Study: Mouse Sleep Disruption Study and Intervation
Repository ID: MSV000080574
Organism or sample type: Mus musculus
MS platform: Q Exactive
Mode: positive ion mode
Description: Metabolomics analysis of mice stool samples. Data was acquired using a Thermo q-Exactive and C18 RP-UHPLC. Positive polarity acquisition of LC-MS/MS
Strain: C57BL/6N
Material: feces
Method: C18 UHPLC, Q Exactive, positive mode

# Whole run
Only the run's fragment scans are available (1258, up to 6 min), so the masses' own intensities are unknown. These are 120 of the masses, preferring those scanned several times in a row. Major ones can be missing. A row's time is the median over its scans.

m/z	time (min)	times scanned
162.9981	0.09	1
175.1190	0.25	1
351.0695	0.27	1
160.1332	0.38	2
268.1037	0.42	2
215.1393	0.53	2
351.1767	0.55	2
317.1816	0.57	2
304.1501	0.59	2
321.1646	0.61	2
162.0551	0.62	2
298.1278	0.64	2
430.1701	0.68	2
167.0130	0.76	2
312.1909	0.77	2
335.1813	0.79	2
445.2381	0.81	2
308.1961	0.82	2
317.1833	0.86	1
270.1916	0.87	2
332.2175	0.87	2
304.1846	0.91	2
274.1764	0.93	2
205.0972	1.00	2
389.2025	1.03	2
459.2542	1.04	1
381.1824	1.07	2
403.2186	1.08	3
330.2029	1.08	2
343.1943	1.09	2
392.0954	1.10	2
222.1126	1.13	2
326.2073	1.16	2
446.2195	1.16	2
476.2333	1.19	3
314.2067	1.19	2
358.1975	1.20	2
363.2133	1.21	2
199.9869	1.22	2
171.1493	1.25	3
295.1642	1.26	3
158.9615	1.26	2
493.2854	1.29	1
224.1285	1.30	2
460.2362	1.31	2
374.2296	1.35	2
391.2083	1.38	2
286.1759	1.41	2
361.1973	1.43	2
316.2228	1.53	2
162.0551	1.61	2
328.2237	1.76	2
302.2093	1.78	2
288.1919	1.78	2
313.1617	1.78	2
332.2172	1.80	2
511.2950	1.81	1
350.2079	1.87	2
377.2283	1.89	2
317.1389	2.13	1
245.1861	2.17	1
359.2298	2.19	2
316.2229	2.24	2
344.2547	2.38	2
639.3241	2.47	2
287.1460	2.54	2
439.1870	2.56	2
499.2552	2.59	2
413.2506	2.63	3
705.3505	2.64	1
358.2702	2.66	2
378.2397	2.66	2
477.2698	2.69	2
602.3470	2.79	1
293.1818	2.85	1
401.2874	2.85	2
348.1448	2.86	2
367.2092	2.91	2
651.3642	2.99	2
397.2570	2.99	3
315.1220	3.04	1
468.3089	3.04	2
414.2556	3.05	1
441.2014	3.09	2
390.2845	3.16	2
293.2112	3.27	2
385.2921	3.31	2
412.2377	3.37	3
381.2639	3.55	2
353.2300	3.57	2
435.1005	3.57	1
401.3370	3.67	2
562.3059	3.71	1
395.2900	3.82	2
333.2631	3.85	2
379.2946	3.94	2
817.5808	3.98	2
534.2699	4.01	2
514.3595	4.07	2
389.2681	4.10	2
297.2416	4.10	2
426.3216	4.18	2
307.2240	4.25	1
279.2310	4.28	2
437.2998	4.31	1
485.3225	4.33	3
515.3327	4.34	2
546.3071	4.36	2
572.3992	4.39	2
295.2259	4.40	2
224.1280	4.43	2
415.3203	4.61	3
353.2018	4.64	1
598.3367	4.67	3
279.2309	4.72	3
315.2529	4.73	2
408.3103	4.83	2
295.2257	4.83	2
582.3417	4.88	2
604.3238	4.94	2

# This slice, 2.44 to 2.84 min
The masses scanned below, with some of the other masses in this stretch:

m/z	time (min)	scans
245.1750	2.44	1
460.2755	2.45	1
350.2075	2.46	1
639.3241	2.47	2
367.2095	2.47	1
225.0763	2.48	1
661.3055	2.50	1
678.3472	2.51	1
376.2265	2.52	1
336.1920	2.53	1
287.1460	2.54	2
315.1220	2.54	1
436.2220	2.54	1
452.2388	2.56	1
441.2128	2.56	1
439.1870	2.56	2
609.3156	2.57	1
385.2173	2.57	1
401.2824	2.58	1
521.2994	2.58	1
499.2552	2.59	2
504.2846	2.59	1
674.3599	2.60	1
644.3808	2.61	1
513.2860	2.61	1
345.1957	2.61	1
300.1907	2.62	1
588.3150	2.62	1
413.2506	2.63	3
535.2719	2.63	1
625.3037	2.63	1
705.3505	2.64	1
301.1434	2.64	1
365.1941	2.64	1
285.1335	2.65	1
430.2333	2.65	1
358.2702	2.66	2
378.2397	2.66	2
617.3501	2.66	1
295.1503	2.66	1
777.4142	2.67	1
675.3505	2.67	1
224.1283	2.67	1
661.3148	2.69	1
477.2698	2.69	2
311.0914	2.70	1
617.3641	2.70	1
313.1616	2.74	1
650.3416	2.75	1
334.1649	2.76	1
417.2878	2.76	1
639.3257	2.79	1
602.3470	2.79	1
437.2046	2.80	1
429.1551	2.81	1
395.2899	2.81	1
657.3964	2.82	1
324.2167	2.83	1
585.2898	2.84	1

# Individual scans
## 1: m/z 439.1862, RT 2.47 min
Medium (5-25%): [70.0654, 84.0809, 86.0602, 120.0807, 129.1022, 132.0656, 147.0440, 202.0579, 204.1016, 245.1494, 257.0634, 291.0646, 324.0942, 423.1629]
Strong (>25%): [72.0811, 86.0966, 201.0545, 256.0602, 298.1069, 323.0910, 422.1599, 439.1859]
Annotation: C24H27N2O6+; most likely C24H26N2O6 as [M+H]+. No structure assigned. (p = 0.84).
Peaks:
- 70.0654 C4H8N+
- 72.0811 C4H10N+
- 84.0809 C5H10N+
- 86.0602 C4H8NO+
- 86.0966 C5H12N+
- 120.0807 C8H10N+
- 132.0656 C5H10NO3+
- 147.0440 C9H7O2+
- 201.0545 C12H9O3+
- 204.1016 C12H14NO2+
- 256.0602 C14H10NO4+
- 291.0646 C18H11O4+
- 298.1069 C17H16NO4+
- 323.0910 C19H15O5+
- 422.1599 C24H24NO6+ (NH3 lost)
- 439.1859 C24H27N2O6+ (precursor)

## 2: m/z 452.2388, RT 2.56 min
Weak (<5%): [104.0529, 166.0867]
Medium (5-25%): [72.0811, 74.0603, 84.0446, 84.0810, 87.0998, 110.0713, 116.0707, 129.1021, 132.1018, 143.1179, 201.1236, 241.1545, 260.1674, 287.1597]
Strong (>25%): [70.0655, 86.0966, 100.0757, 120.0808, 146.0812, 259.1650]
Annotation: C22H34N3O7+; most likely C22H33N3O7 as [M+H]+. No structure assigned. (p = 0.86). Class: Carboxylic acids and derivatives.
Peaks:
- 70.0655 C4H8N+
- 72.0811 C4H10N+
- 74.0603 C3H8NO+
- 84.0446 C4H6NO+
- 84.0810 C5H10N+
- 86.0966 C5H12N+
- 100.0757 C5H10NO+
- 110.0713 C5H8N3+
- 116.0707 C5H10NO2+
- 120.0808 C8H10N+
- 132.1018 C6H14NO2+
- 143.1179 C7H15N2O+
- 146.0812 C6H12NO3+
- 166.0867 C9H12NO2+
- 201.1236 C9H17N2O3+
- 241.1545 C12H21N2O3+
- 259.1650 C12H23N2O4+
- 287.1597 C13H23N2O5+

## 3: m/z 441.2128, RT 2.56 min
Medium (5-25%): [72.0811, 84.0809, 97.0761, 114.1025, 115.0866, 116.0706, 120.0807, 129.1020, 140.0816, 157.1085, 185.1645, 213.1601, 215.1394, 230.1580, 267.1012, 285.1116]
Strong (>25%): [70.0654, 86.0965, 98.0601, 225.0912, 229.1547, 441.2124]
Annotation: Tentatively Phe-Gln-Phe, NC(=O)CCC(NC(=O)C(N)Cc1ccccc1)C(=O)NC(Cc1ccccc1)C(=O)O or a related isomer (C23H28N4O5, [M+H]+). A better scan would help confirm this. (p = 0.64).
Peaks:
- 70.0654 C4H8N+
- 72.0811 C4H10N+
- 84.0809 C5H10N+
- 86.0965 C5H12N+
- 97.0761 C5H9N2+
- 98.0601 C5H8NO+
- 114.1025 C5H12N3+
- 115.0866 C5H11N2O+
- 116.0706 C5H10NO2+
- 120.0807 C8H10N+
- 140.0816 C6H10N3O+
- 157.1085 C6H13N4O+
- 185.1645 C10H21N2O+
- 213.1601 C11H21N2O2+
- 215.1394 C10H19N2O3+
- 225.0912 C15H13O2+
- 229.1547 C11H21N2O3+
- 267.1012 C17H15O3+
- 285.1116 C17H17O4+
- 441.2124 C23H29N4O5+ (precursor)

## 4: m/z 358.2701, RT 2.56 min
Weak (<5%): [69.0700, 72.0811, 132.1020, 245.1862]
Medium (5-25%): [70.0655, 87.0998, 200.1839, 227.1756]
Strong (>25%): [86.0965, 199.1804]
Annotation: C18H36N3O4+; most likely C18H35N3O4 as [M+H]+. No structure assigned. (p = 0.98).
Peaks:
- 70.0655 C4H8N+
- 86.0965 C5H12N+
- 199.1804 C11H23N2O+
- 227.1756 C12H23N2O2+
- 245.1862 C12H25N2O3+
Candidates for C18H35N3O4 [M+H]+, with the chance of each:
- Leu-leu-leu, CC(C)CC(N)C(=O)NC(CC(C)C)C(=O)NC(CC(C)C)C(=O)O: 0.15
- Ile-Ile-Ile, CCC(C)C(N)C(=O)NC(C(=O)NC(C(=O)O)C(C)CC)C(C)CC: 0.04
- something else: 0.81

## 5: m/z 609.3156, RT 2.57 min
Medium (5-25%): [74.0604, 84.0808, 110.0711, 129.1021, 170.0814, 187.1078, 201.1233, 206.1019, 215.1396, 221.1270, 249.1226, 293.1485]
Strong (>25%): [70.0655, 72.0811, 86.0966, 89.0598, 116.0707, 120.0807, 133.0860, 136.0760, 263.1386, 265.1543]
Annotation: Ion formula probably C26H46N6NaO9+. Another ion of the same compound would help confirm this. (p = 0.67).
Peaks:
- 70.0655 C4H8N+
- 72.0811 C4H10N+
- 74.0604 C3H8NO+
- 84.0808 C5H10N+
- 86.0966 C5H12N+
- 89.0598 C4H9O2+
- 110.0711 C5H8N3+
- 116.0707 C5H10NO2+
- 120.0807 C8H10N+
- 133.0860 C6H13O3+
- 136.0760 C8H10NO+
- 170.0814 C8H12NO3+
- 187.1078 C8H15N2O3+

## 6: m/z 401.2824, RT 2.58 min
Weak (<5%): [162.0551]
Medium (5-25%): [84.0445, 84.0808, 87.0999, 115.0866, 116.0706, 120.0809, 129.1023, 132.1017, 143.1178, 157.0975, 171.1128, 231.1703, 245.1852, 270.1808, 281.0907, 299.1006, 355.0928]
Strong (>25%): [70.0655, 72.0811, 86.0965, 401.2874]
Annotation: Fragments with one fitting formula: 120.0809 C8H10N+, 116.0706 C5H10NO2+, 115.0866 C5H11N2O+, 86.0965 C5H12N+, 84.0808 C5H10N+, 84.0445 C4H6NO+, 72.0811 C4H10N+, 70.0655 C4H8N+. Commonly read as 86.0965 (leucine or isoleucine immonium), 70.0655 (proline immonium), though other structures fit. Formula candidates: C21H41N2O3S+ 0.27.

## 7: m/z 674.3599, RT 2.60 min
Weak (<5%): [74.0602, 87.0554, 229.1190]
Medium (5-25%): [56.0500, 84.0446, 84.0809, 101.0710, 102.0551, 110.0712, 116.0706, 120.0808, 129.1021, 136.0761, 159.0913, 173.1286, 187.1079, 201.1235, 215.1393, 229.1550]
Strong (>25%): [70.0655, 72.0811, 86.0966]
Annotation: Fragments with one fitting formula: 159.0913 C10H11N2+, 120.0808 C8H10N+, 116.0706 C5H10NO2+, 102.0551 C4H8NO2+, 101.0710 C4H9N2O+, 86.0966 C5H12N+, 84.0809 C5H10N+, 84.0446 C4H6NO+, 72.0811 C4H10N+, 70.0655 C4H8N+, 56.0500 C3H6N+. Commonly read as 120.0808 (phenylalanine immonium), 86.0966 (leucine or isoleucine immonium), 70.0655 (proline immonium), though other structures fit.

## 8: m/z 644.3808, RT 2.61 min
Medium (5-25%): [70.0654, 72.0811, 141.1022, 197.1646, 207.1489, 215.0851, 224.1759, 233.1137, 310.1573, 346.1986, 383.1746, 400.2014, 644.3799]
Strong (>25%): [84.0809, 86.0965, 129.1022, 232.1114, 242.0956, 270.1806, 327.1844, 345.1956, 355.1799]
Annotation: Fragments with one fitting formula: 86.0965 C5H12N+, 84.0809 C5H10N+, 72.0811 C4H10N+, 70.0654 C4H8N+. Commonly read as 86.0965 (leucine or isoleucine immonium), 84.0809 (lysine or pipecolate immonium), 70.0654 (proline immonium), though other structures fit.

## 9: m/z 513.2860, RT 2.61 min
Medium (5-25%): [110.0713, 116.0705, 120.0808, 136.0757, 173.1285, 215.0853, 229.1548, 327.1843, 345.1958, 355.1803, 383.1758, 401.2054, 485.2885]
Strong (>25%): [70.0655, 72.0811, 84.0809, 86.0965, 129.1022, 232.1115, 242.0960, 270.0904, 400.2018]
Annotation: Fragments with one fitting formula: 120.0808 C8H10N+, 116.0705 C5H10NO2+, 86.0965 C5H12N+, 84.0809 C5H10N+, 72.0811 C4H10N+, 70.0655 C4H8N+. Commonly read as 120.0808 (phenylalanine immonium), 86.0965 (leucine or isoleucine immonium), 84.0809 (lysine or pipecolate immonium), though other structures fit.

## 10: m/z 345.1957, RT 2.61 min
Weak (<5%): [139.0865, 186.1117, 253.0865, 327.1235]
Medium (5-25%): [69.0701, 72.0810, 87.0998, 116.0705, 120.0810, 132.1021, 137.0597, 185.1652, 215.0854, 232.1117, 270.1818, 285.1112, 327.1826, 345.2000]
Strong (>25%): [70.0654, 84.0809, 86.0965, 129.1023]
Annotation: Fragments with one fitting formula: 120.0810 C8H10N+, 116.0705 C5H10NO2+, 86.0965 C5H12N+, 84.0809 C5H10N+, 72.0810 C4H10N+, 70.0654 C4H8N+, 69.0701 C5H9+. Commonly read as 86.0965 (leucine or isoleucine immonium), 84.0809 (lysine or pipecolate immonium), 70.0654 (proline immonium), though other structures fit. Formula candidates: C15H29N4O3S+ 0.30.

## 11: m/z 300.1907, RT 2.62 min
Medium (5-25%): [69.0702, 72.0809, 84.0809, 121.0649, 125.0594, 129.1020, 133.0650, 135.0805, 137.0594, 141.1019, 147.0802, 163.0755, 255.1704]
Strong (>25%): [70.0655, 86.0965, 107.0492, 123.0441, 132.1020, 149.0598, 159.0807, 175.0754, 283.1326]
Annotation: Mass differences fit CH3NO to 255.1704. Fragments with one fitting formula: 86.0965 C5H12N+, 84.0809 C5H10N+, 72.0809 C4H10N+, 70.0655 C4H8N+, 69.0702 C5H9+. Commonly read as 86.0965 (leucine or isoleucine immonium), 70.0655 (proline immonium), though other structures fit.

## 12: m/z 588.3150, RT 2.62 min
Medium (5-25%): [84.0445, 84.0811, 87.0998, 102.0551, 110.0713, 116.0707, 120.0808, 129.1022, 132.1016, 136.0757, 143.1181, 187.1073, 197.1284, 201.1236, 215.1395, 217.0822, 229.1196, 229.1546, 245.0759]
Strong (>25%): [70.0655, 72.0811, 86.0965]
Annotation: Fragments with one fitting formula: 120.0808 C8H10N+, 116.0707 C5H10NO2+, 102.0551 C4H8NO2+, 86.0965 C5H12N+, 84.0811 C5H10N+, 84.0445 C4H6NO+, 72.0811 C4H10N+, 70.0655 C4H8N+. Commonly read as 120.0808 (phenylalanine immonium), 86.0965 (leucine or isoleucine immonium), 70.0655 (proline immonium), though other structures fit.

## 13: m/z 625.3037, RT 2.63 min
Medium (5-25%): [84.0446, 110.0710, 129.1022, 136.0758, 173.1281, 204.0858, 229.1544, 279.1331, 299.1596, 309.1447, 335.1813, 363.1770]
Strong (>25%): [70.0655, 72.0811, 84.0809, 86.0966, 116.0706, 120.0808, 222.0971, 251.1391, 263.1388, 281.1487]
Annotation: Ion formula probably C29H45N4O11+. (p = 0.68).
Peaks:
- 70.0655 C4H8N+
- 72.0811 C4H10N+
- 84.0446 C4H6NO+
- 84.0809 C5H10N+
- 86.0966 C5H12N+
- 110.0710 C5H8N3+
- 116.0706 C5H10NO2+
- 120.0808 C8H10N+
- 136.0758 C8H10NO+
- 173.1281 C8H17N2O2+
- 204.0858 C8H14NO5+
- 222.0971 C8H16NO6+
- 229.1544 C11H21N2O3+
- 251.1391 C13H19N2O3+
- 263.1388 C14H19N2O3+
- 279.1331 C14H19N2O4+
- 281.1487 C14H21N2O4+
- 299.1596 C14H23N2O5+
- 309.1447 C15H21N2O5+
- 363.1770 C15H27N2O8+

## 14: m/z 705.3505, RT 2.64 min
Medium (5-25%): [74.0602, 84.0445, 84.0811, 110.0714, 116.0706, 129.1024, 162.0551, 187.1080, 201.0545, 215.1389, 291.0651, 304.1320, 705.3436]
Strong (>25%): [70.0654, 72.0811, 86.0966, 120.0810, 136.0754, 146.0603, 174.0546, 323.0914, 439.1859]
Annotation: Fragments with one fitting formula: 120.0810 C8H10N+, 116.0706 C5H10NO2+, 86.0966 C5H12N+, 84.0811 C5H10N+, 84.0445 C4H6NO+, 74.0602 C3H8NO+, 72.0811 C4H10N+, 70.0654 C4H8N+. Commonly read as 120.0810 (phenylalanine immonium), 86.0966 (leucine or isoleucine immonium), 84.0811 (lysine or pipecolate immonium), though other structures fit.

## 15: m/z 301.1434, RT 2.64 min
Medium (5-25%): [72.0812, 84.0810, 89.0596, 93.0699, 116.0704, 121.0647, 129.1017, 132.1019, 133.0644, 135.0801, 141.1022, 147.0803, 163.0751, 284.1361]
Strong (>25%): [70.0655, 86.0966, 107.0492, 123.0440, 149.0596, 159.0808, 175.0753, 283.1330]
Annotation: Mass differences fit H2O to 283.1330. Fragments with one fitting formula: 116.0704 C5H10NO2+, 93.0699 C7H9+, 89.0596 C4H9O2+, 86.0966 C5H12N+, 84.0810 C5H10N+, 72.0812 C4H10N+, 70.0655 C4H8N+. Commonly read as 86.0966 (leucine or isoleucine immonium), 84.0810 (lysine or pipecolate immonium), 70.0655 (proline immonium), though other structures fit.

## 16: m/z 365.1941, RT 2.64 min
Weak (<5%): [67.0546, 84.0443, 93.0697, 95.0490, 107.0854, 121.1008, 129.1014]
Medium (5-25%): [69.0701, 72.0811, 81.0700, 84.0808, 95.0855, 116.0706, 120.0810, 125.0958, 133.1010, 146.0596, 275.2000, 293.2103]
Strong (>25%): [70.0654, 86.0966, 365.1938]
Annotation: Fragments with one fitting formula: 133.1010 C10H13+, 121.1008 C9H13+, 120.0810 C8H10N+, 116.0706 C5H10NO2+, 107.0854 C8H11+, 95.0855 C7H11+, 93.0697 C7H9+, 86.0966 C5H12N+, 84.0808 C5H10N+, 84.0443 C4H6NO+, 81.0700 C6H9+, 72.0811 C4H10N+, 70.0654 C4H8N+, 69.0701 C5H9+, 67.0546 C5H7+. Commonly read as 120.0810 (phenylalanine immonium), 86.0966 (leucine or isoleucine immonium), 84.0808 (lysine or pipecolate immonium), though other structures fit.

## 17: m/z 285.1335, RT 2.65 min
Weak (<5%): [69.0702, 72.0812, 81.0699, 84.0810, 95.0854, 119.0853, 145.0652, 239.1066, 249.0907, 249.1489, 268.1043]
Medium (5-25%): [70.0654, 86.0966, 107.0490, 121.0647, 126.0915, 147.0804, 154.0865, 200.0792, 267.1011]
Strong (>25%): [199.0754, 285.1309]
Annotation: Formula candidates: C15H17N4O2+ 0.84. The first would be C15H16N4O2 as [M+H]+. If C15H17N4O2+: assigned ions: 199.0754 C13H11O2+, 154.0865 C8H12NO2+, 147.0804 C10H11O+, 145.0652 C10H9O+, 126.0915 C7H12NO+, 121.0647 C8H9O+, 119.0853 C9H11+, 107.0490 C7H7O+, 95.0854 C7H11+, 86.0966 C5H12N+, 84.0810 C5H10N+, 81.0699 C6H9+, 72.0812 C4H10N+, 70.0654 C4H8N+, 69.0702 C5H9+.

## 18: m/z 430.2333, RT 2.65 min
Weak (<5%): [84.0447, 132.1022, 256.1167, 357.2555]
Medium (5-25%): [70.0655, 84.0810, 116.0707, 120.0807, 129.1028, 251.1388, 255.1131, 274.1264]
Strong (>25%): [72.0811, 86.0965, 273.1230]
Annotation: Ion formula probably C23H32N3O5+. A better scan would help confirm this. (p = 0.80).
Peaks:
- 70.0655 C4H8N+
- 72.0811 C4H10N+
- 84.0810 C5H10N+
- 86.0965 C5H12N+
- 116.0707 C5H10NO2+
- 120.0807 C8H10N+
- 251.1388 C13H19N2O3+
- 255.1131 C15H15N2O2+
- 273.1230 C15H17N2O3+

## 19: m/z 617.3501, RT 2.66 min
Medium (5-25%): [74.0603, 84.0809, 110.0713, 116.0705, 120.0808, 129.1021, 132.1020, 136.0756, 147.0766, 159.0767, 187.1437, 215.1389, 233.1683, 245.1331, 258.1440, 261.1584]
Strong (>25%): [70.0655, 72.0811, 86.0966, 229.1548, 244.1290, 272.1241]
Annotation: Ion formula probably C27H49N6O10+. (p = 0.59).
Peaks:
- 70.0655 C4H8N+
- 72.0811 C4H10N+
- 74.0603 C3H8NO+
- 84.0809 C5H10N+
- 86.0966 C5H12N+
- 110.0713 C5H8N3+
- 116.0705 C5H10NO2+
- 120.0808 C8H10N+
- 132.1020 C6H14NO2+
- 136.0756 C8H10NO+
- 147.0766 C5H11N2O3+
- 159.0767 C6H11N2O3+
- 187.1437 C9H19N2O2+
- 215.1389 C10H19N2O3+
- 229.1548 C11H21N2O3+
- 244.1290 C10H18N3O4+
- 258.1440 C11H20N3O4+
- 272.1241 C11H18N3O5+

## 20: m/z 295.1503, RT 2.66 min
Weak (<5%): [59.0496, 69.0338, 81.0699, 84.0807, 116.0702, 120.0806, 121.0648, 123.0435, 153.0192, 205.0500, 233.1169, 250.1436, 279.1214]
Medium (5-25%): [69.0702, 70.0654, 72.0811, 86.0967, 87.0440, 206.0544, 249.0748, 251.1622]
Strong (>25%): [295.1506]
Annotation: Mass differences fit CO2 to 251.1622. Fragments with one fitting formula: 116.0702 C5H10NO2+, 87.0440 C4H7O2+, 86.0967 C5H12N+, 84.0807 C5H10N+, 81.0699 C6H9+, 72.0811 C4H10N+, 70.0654 C4H8N+, 69.0702 C5H9+, 59.0496 C3H7O+. Commonly read as 86.0967 (leucine or isoleucine immonium), 84.0807 (lysine or pipecolate immonium), 70.0654 (proline immonium), though other structures fit. Formula candidates: C12H27N2O2S2+ 0.11.

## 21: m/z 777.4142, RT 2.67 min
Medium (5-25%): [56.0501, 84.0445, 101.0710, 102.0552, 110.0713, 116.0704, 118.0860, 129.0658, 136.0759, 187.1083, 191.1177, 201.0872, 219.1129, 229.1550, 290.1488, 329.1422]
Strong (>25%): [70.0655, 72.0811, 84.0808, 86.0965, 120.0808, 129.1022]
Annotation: C36H57N8O11+; most likely C36H56N8O11 as [M+H]+. No structure assigned. (p = 0.72).
Peaks:
- 56.0501 C3H6N+
- 70.0655 C4H8N+
- 72.0811 C4H10N+
- 84.0445 C4H6NO+
- 84.0808 C5H10N+
- 86.0965 C5H12N+
- 101.0710 C4H9N2O+
- 102.0552 C4H8NO2+
- 110.0713 C5H8N3+
- 116.0704 C5H10NO2+
- 118.0860 C5H12NO2+
- 120.0808 C8H10N+
- 129.0658 C5H9N2O2+
- 136.0759 C8H10NO+
- 187.1083 C8H15N2O3+
- 191.1177 C11H15N2O+
- 219.1129 C12H15N2O2+
- 229.1550 C11H21N2O3+
- 290.1488 C15H20N3O3+

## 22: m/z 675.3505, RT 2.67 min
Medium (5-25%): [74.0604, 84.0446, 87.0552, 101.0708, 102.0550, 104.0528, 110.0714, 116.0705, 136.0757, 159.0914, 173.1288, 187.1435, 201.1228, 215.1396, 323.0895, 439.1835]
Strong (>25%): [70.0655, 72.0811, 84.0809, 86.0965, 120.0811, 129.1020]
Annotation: Fragments with one fitting formula: 159.0914 C10H11N2+, 120.0811 C8H10N+, 116.0705 C5H10NO2+, 102.0550 C4H8NO2+, 101.0708 C4H9N2O+, 87.0552 C3H7N2O+, 86.0965 C5H12N+, 84.0809 C5H10N+, 84.0446 C4H6NO+, 74.0604 C3H8NO+, 72.0811 C4H10N+, 70.0655 C4H8N+. Commonly read as 120.0811 (phenylalanine immonium), 86.0965 (leucine or isoleucine immonium), 84.0809 (lysine or pipecolate immonium), though other structures fit.

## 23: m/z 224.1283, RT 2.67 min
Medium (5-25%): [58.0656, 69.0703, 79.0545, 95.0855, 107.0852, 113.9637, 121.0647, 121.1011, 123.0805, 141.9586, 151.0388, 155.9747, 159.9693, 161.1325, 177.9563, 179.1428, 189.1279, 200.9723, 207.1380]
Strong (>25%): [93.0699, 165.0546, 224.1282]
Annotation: Ion formula probably C12H18NO3+. (p = 0.79).
Peaks:
- 58.0656 C3H8N+
- 69.0703 C5H9+
- 79.0545 C6H7+
- 93.0699 C7H9+
- 95.0855 C7H11+
- 107.0852 C8H11+
- 121.0647 C8H9O+
- 121.1011 C9H13+
- 123.0805 C8H11O+
- 151.0388 C8H7O3+ (C4H11N lost)
- 165.0546 C9H9O3+ (C3H9N lost)
- 224.1282 C12H18NO3+ (precursor)

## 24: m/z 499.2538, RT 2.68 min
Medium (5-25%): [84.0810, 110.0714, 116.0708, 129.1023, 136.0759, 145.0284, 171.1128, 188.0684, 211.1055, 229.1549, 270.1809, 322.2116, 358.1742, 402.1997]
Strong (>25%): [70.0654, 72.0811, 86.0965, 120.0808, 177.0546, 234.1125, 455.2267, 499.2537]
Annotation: Ion formula probably C26H35N4O6+. Another ion of the same compound would help confirm this. (p = 0.72).
Peaks:
- 70.0654 C4H8N+
- 72.0811 C4H10N+
- 84.0810 C5H10N+
- 86.0965 C5H12N+
- 110.0714 C5H8N3+
- 116.0708 C5H10NO2+
- 120.0808 C8H10N+
- 136.0759 C8H10NO+
- 145.0284 C9H5O2+
- 171.1128 C8H15N2O2+
- 177.0546 C10H9O3+
- 229.1549 C11H21N2O3+
- 234.1125 C13H16NO3+
- 270.1809 C13H24N3O3+
- 322.2116 C17H28N3O3+
- 358.1742 C19H24N3O4+
- 402.1997 C21H28N3O5+ (C5H7NO lost)
- 455.2267 C24H31N4O5+ (C2H4O lost)
- 499.2537 C26H35N4O6+ (precursor)

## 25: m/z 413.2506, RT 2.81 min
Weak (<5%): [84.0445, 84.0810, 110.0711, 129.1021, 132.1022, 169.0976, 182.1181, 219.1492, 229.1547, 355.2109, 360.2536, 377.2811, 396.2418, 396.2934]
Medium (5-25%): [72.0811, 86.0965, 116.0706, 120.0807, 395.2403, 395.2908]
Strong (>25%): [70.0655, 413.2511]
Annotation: Mass differences fit H2O to 395.2403. Fragments with one fitting formula: 120.0807 C8H10N+, 116.0706 C5H10NO2+, 86.0965 C5H12N+, 84.0810 C5H10N+, 84.0445 C4H6NO+, 72.0811 C4H10N+, 70.0655 C4H8N+. Commonly read as 120.0807 (phenylalanine immonium), 86.0965 (leucine or isoleucine immonium), 70.0655 (proline immonium), though other structures fit.

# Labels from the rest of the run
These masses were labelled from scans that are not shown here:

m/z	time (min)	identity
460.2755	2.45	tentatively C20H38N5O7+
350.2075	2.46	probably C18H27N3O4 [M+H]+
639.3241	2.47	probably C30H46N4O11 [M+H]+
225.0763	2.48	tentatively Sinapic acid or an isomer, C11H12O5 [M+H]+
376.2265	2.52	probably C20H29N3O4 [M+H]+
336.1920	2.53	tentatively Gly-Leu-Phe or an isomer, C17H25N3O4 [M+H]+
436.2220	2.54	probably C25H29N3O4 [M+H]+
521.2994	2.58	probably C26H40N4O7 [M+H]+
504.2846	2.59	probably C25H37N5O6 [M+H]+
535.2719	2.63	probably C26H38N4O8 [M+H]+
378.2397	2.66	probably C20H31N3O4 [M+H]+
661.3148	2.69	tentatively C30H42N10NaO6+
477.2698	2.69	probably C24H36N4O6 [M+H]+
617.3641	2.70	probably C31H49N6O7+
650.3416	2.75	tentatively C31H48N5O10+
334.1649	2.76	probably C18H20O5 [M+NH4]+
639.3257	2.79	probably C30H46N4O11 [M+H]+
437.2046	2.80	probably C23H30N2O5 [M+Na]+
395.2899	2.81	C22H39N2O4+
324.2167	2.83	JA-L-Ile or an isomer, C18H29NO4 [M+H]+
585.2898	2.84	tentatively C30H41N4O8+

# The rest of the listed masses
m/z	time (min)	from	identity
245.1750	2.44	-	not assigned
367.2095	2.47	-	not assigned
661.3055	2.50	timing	probably [M+Na]+ of the molecule that gives 639.3241 (C30H46N4O11)
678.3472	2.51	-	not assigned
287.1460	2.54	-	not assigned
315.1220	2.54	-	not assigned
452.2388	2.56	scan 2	probably C22H33N3O7 [M+H]+
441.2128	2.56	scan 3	tentatively Phe-Gln-Phe or an isomer, C23H28N4O5 [M+H]+
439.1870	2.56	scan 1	probably C24H26N2O6 [M+H]+
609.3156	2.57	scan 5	tentatively C26H46N6NaO9+
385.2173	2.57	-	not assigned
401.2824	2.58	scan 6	not assigned
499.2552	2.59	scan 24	tentatively C26H35N4O6+
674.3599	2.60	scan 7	not assigned
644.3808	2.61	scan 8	not assigned
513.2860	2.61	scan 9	not assigned
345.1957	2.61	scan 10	not assigned
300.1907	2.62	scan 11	not assigned
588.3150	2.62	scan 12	not assigned
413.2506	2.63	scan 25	not assigned
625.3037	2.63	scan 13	tentatively C29H45N4O11+
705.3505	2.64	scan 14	not assigned
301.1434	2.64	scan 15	not assigned
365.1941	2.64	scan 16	not assigned
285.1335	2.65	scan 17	not assigned
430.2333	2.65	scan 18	tentatively C23H32N3O5+
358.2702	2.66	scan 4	probably C18H35N3O4 [M+H]+
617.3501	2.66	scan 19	tentatively C27H49N6O10+
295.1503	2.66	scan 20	not assigned
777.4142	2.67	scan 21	probably C36H56N8O11 [M+H]+
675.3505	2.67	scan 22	not assigned
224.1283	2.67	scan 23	tentatively C12H18NO3+
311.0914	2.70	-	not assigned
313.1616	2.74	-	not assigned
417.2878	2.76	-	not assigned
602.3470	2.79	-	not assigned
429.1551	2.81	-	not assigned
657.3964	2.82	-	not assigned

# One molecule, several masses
- At 2.47 min, 2 masses probably come from one molecule, C30H46N4O11: 639.3241 [M+H]+ and 661.3055 [M+Na]+.